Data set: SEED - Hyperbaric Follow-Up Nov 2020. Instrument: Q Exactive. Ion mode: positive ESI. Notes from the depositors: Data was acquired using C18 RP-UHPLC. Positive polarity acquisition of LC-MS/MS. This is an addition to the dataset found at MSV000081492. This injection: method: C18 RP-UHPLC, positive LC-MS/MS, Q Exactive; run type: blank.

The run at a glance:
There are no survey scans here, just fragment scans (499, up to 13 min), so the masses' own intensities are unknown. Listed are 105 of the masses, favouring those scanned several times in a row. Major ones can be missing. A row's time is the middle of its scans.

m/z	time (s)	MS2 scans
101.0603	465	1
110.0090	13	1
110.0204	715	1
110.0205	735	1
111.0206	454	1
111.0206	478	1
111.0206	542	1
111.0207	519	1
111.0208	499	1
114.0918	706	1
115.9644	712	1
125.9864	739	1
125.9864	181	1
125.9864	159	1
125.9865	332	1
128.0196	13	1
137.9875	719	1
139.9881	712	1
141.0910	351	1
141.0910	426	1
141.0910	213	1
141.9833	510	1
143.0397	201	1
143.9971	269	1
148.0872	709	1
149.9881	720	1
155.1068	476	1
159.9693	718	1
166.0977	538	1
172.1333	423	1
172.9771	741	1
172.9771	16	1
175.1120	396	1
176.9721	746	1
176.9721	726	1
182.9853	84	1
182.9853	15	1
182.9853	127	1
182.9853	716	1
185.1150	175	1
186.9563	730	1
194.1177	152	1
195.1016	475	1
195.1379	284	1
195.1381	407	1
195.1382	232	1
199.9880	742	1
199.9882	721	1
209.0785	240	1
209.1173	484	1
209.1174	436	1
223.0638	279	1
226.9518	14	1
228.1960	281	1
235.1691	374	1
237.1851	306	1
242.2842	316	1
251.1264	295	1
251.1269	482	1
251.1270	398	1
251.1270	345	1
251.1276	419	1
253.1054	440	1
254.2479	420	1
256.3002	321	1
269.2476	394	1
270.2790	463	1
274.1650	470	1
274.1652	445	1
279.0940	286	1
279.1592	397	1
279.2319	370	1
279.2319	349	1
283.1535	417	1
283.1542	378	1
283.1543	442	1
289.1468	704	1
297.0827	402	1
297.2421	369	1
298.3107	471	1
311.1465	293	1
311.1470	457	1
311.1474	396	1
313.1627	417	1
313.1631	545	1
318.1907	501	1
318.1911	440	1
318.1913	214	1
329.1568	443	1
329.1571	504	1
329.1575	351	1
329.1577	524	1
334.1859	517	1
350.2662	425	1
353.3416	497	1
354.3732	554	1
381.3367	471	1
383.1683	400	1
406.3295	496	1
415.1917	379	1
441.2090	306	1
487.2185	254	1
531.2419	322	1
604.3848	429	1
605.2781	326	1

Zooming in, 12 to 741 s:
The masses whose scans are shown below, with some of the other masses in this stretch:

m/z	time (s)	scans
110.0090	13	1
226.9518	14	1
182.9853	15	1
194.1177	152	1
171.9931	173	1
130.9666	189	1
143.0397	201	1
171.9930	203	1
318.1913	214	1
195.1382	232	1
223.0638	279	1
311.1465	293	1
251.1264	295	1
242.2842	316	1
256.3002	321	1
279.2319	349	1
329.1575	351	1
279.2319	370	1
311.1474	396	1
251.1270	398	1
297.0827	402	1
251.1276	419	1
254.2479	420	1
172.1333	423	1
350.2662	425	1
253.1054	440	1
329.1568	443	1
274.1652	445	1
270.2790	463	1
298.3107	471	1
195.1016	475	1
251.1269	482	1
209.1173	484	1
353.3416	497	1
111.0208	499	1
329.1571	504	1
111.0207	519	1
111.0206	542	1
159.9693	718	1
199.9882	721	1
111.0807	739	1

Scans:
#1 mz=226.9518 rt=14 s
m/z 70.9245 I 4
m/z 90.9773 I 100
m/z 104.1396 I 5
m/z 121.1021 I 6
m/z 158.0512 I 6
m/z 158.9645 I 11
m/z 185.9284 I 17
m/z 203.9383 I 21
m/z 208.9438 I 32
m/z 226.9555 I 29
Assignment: Likely salt cluster ion.

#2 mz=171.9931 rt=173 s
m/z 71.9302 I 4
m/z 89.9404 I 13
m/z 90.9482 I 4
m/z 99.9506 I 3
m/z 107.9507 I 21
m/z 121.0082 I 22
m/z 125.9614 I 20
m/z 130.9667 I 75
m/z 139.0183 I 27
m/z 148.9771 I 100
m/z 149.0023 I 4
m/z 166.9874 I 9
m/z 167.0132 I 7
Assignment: Likely inorganic or metal-containing ion.

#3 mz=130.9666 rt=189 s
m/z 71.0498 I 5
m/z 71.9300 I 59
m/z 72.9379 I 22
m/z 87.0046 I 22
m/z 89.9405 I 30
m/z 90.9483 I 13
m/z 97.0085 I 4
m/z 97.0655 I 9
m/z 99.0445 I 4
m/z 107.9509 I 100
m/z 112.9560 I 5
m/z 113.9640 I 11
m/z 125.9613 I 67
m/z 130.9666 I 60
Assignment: Likely inorganic or metal-containing ion.

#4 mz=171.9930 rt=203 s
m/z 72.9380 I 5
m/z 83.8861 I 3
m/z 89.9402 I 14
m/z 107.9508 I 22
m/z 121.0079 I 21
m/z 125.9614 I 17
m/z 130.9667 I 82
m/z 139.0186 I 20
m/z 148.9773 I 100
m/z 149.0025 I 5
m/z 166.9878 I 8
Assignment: Likely inorganic or metal-containing ion.

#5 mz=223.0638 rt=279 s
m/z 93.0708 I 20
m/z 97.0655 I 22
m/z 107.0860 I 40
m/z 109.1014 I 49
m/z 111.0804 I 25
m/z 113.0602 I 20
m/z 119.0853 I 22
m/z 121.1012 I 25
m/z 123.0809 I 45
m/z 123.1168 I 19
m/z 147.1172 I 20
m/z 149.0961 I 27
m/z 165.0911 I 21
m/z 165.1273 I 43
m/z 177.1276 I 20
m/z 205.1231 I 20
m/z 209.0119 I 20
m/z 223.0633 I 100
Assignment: Low-mass fragments fit 119.0853 C9H11+, 113.0602 C6H9O2+, 111.0804 C7H11O+, 107.0860 C8H11+, 97.0655 C6H9O+.

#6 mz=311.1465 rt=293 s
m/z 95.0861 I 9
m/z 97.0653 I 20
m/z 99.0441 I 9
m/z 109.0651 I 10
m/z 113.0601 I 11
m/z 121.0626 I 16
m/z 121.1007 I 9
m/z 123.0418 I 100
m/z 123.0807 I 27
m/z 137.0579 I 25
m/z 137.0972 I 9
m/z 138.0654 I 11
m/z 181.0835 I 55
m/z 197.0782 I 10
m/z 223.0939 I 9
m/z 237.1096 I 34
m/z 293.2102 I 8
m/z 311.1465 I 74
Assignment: Tentative composition C14H24NaO6+. This spectrum alone may not be enough to confirm it.
Peak formulas, by exact mass:
- m/z 95.0861 C7H11+
- m/z 97.0653 C6H9O+
- m/z 99.0441 C5H7O2+
- m/z 109.0651 C7H9O+
- m/z 113.0601 C6H9O2+
- m/z 121.0626 C6H10NaO+
- m/z 121.1007 C9H13+
- m/z 123.0418 C5H8NaO2+
- m/z 137.0579 C6H10NaO2+
- m/z 137.0972 C9H13O+
- m/z 181.0835 C8H14NaO3+
- m/z 197.0782 C8H14NaO4+
- m/z 223.0939 C10H16NaO4+ (loss of C4H8O2)
- m/z 237.1096 C11H18NaO4+ (loss of C3H6O2)
- m/z 311.1465 C14H24NaO6+ (precursor)

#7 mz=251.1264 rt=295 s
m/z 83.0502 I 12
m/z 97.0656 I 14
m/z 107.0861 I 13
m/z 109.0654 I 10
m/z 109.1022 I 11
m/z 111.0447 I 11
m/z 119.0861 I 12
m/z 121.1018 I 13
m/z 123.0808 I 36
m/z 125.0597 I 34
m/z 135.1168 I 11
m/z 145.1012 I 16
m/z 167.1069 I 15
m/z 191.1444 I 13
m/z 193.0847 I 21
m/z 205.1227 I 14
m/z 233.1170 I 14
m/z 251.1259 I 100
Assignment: Mass differences fit H2O to 233.1170. Low-mass fragments fit 145.1012 C11H13+, 135.1168 C10H15+, 125.0597 C7H9O2+, 121.1018 C9H13+, 119.0861 C9H11+, 111.0447 C6H7O2+, 109.0654 C7H9O+, 107.0861 C8H11+.

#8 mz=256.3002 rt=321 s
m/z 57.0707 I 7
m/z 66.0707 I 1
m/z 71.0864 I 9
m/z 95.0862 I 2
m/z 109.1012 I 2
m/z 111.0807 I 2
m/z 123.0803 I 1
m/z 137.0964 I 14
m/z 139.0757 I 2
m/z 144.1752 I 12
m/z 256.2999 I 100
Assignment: The ion is C17H38N+. Likely class: Organonitrogen compounds.
Peak formulas, by exact mass:
- m/z 57.0707 C4H9+
- m/z 71.0864 C5H11+
- m/z 144.1752 C9H22N+
- m/z 256.2999 C17H38N+ (precursor)

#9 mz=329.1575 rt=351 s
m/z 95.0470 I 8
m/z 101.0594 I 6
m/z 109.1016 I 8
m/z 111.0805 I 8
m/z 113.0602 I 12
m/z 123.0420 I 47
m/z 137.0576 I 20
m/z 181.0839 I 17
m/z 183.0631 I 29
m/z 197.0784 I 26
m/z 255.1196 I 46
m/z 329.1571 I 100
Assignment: Ion C14H26NaO7+, likely [M+Na]+ of C14H26O7; structure open.
Peak formulas, by exact mass:
- m/z 95.0470 C4H8NaO+
- m/z 101.0594 C5H9O2+
- m/z 109.1016 C8H13+
- m/z 111.0805 C7H11O+
- m/z 113.0602 C6H9O2+
- m/z 123.0420 C5H8NaO2+
- m/z 137.0576 C6H10NaO2+
- m/z 181.0839 C8H14NaO3+
- m/z 183.0631 C7H12NaO4+
- m/z 197.0784 C8H14NaO4+
- m/z 329.1571 C14H26NaO7+ (precursor)

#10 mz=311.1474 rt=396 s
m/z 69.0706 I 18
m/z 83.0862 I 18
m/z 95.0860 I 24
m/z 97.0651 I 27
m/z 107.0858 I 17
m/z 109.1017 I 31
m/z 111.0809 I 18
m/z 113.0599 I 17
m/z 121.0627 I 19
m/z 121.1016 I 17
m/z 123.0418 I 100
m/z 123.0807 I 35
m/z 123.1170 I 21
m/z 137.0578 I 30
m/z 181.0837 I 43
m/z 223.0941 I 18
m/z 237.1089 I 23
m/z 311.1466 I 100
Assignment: Tentative composition C14H24NaO6+.
Peak formulas, by exact mass:
- m/z 69.0706 C5H9+
- m/z 83.0862 C6H11+
- m/z 95.0860 C7H11+
- m/z 97.0651 C6H9O+
- m/z 107.0858 C8H11+
- m/z 109.1017 C8H13+
- m/z 111.0809 C7H11O+
- m/z 113.0599 C6H9O2+
- m/z 121.0627 C6H10NaO+
- m/z 121.1016 C9H13+
- m/z 123.0418 C5H8NaO2+
- m/z 123.1170 C9H15+
- m/z 137.0578 C6H10NaO2+
- m/z 181.0837 C8H14NaO3+
- m/z 223.0941 C10H16NaO4+ (loss of C4H8O2)
- m/z 311.1466 C14H24NaO6+ (precursor)

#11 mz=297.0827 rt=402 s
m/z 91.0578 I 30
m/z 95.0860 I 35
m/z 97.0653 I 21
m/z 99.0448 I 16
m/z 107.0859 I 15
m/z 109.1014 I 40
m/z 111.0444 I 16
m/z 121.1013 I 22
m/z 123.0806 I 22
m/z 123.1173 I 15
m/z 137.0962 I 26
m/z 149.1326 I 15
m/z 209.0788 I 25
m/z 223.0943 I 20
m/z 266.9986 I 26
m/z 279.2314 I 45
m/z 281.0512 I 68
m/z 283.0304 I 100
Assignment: Likely metal adduct ion.

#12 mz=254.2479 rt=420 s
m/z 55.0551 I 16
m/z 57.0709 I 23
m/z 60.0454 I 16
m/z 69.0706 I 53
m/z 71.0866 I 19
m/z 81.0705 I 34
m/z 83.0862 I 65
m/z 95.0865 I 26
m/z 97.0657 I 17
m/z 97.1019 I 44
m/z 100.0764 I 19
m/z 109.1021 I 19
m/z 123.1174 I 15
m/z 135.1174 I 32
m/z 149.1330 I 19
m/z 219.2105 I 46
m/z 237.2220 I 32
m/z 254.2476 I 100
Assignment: Ion C16H32NO+, likely [M+H]+ of C16H31NO; structure open. Likely class: Fatty Acyls.
Peak formulas, by exact mass:
- m/z 55.0551 C4H7+
- m/z 57.0709 C4H9+
- m/z 60.0454 C2H6NO+
- m/z 69.0706 C5H9+
- m/z 71.0866 C5H11+
- m/z 81.0705 C6H9+
- m/z 83.0862 C6H11+
- m/z 95.0865 C7H11+
- m/z 97.0657 C6H9O+
- m/z 97.1019 C7H13+
- m/z 100.0764 C5H10NO+
- m/z 109.1021 C8H13+
- m/z 123.1174 C9H15+
- m/z 135.1174 C10H15+
- m/z 219.2105 C16H27+ (loss of H2O + NH3)
- m/z 237.2220 C16H29O+ (loss of NH3)
- m/z 254.2476 C16H32NO+ (precursor)

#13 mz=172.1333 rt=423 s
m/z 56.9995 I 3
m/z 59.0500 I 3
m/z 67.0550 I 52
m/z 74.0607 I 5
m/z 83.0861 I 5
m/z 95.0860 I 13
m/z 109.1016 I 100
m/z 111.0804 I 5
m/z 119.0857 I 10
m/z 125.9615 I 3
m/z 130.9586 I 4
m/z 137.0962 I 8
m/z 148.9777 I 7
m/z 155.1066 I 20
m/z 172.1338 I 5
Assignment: Ion C9H18NO2+, likely [M+NH4]+ of C9H14O2; structure open.
Peak formulas, by exact mass:
- m/z 67.0550 C5H7+
- m/z 83.0861 C6H11+ (loss of C3H7NO2)
- m/z 95.0860 C7H11+ (loss of C2H7NO2)
- m/z 109.1016 C8H13+ (loss of CH5NO2)
- m/z 111.0804 C7H11O+ (loss of C2H7NO)
- m/z 119.0857 C9H11+ (loss of 2 H2O + NH3)
- m/z 137.0962 C9H13O+ (loss of H2O + NH3)
- m/z 155.1066 C9H15O2+ (loss of NH3)
- m/z 172.1338 C9H18NO2+ (precursor)

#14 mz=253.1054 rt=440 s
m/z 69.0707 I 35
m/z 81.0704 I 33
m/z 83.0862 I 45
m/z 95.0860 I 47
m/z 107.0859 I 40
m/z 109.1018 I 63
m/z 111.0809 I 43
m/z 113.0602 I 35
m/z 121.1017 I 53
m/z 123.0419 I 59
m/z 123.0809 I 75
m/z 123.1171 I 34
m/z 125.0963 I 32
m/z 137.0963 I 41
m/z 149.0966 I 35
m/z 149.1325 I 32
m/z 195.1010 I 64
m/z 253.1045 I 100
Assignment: Tentative composition C11H18NaO5+.
Peak formulas, by exact mass:
- m/z 69.0707 C5H9+
- m/z 81.0704 C6H9+
- m/z 83.0862 C6H11+
- m/z 95.0860 C7H11+
- m/z 107.0859 C8H11+
- m/z 109.1018 C8H13+
- m/z 111.0809 C7H11O+
- m/z 113.0602 C6H9O2+
- m/z 121.1017 C9H13+
- m/z 123.0419 C5H8NaO2+
- m/z 123.1171 C9H15+
- m/z 125.0963 C8H13O+
- m/z 137.0963 C9H13O+
- m/z 149.0966 C10H13O+
- m/z 253.1045 C11H18NaO5+ (precursor)

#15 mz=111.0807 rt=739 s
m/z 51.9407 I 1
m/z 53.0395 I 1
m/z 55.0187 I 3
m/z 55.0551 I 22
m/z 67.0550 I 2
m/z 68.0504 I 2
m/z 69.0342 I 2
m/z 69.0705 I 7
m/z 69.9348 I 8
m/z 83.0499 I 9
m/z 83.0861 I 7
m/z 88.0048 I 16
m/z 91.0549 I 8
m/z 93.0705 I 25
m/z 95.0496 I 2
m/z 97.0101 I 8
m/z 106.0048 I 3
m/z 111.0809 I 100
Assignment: Ion C7H11O+, likely [M+H]+ of C7H10O; structure open.
Peak formulas, by exact mass:
- m/z 53.0395 C4H5+ (loss of C3H6O)
- m/z 55.0187 C3H3O+ (loss of C4H8)
- m/z 55.0551 C4H7+ (loss of C3H4O)
- m/z 67.0550 C5H7+ (loss of C2H4O)
- m/z 69.0342 C4H5O+ (loss of C3H6)
- m/z 69.0705 C5H9+ (loss of C2H2O)
- m/z 83.0499 C5H7O+ (loss of C2H4)
- m/z 83.0861 C6H11+ (loss of CO)
- m/z 93.0705 C7H9+ (loss of H2O)
- m/z 95.0496 C6H7O+ (loss of CH4)
- m/z 111.0809 C7H11O+ (precursor)

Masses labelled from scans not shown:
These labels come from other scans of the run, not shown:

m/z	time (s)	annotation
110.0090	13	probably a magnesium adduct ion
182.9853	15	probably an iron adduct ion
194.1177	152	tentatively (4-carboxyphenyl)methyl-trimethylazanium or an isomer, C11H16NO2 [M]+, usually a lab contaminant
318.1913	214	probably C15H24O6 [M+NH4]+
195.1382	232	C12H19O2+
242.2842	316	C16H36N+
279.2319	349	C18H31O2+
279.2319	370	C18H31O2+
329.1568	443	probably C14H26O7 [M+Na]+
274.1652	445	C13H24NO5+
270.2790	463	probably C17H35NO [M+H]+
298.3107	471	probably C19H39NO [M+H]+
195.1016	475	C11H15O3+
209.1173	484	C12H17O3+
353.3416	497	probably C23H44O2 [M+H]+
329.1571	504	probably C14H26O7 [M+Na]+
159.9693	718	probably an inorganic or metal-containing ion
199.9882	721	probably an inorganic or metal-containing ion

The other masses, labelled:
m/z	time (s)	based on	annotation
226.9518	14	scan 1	probably a salt cluster ion
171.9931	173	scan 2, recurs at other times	probably an inorganic or metal-containing ion (perhaps background, or a peak's tail)
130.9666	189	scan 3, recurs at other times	probably an inorganic or metal-containing ion (perhaps background, or a peak's tail)
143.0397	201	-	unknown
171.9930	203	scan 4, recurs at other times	probably an inorganic or metal-containing ion (perhaps background, or a peak's tail)
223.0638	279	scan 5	unknown
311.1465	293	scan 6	tentatively C14H24NaO6+
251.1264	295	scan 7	unknown
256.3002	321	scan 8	C17H38N+
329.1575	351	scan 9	probably C14H26O7 [M+Na]+
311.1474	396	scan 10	tentatively C14H24NaO6+
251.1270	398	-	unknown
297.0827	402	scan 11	probably a metal adduct ion
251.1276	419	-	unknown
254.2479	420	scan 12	probably C16H31NO [M+H]+
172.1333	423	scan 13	probably C9H14O2 [M+NH4]+
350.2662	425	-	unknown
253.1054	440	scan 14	tentatively C11H18NaO5+
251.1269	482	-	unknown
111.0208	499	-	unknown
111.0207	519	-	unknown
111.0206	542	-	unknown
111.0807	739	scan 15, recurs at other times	probably C7H10O [M+H]+ (perhaps background, or a peak's tail)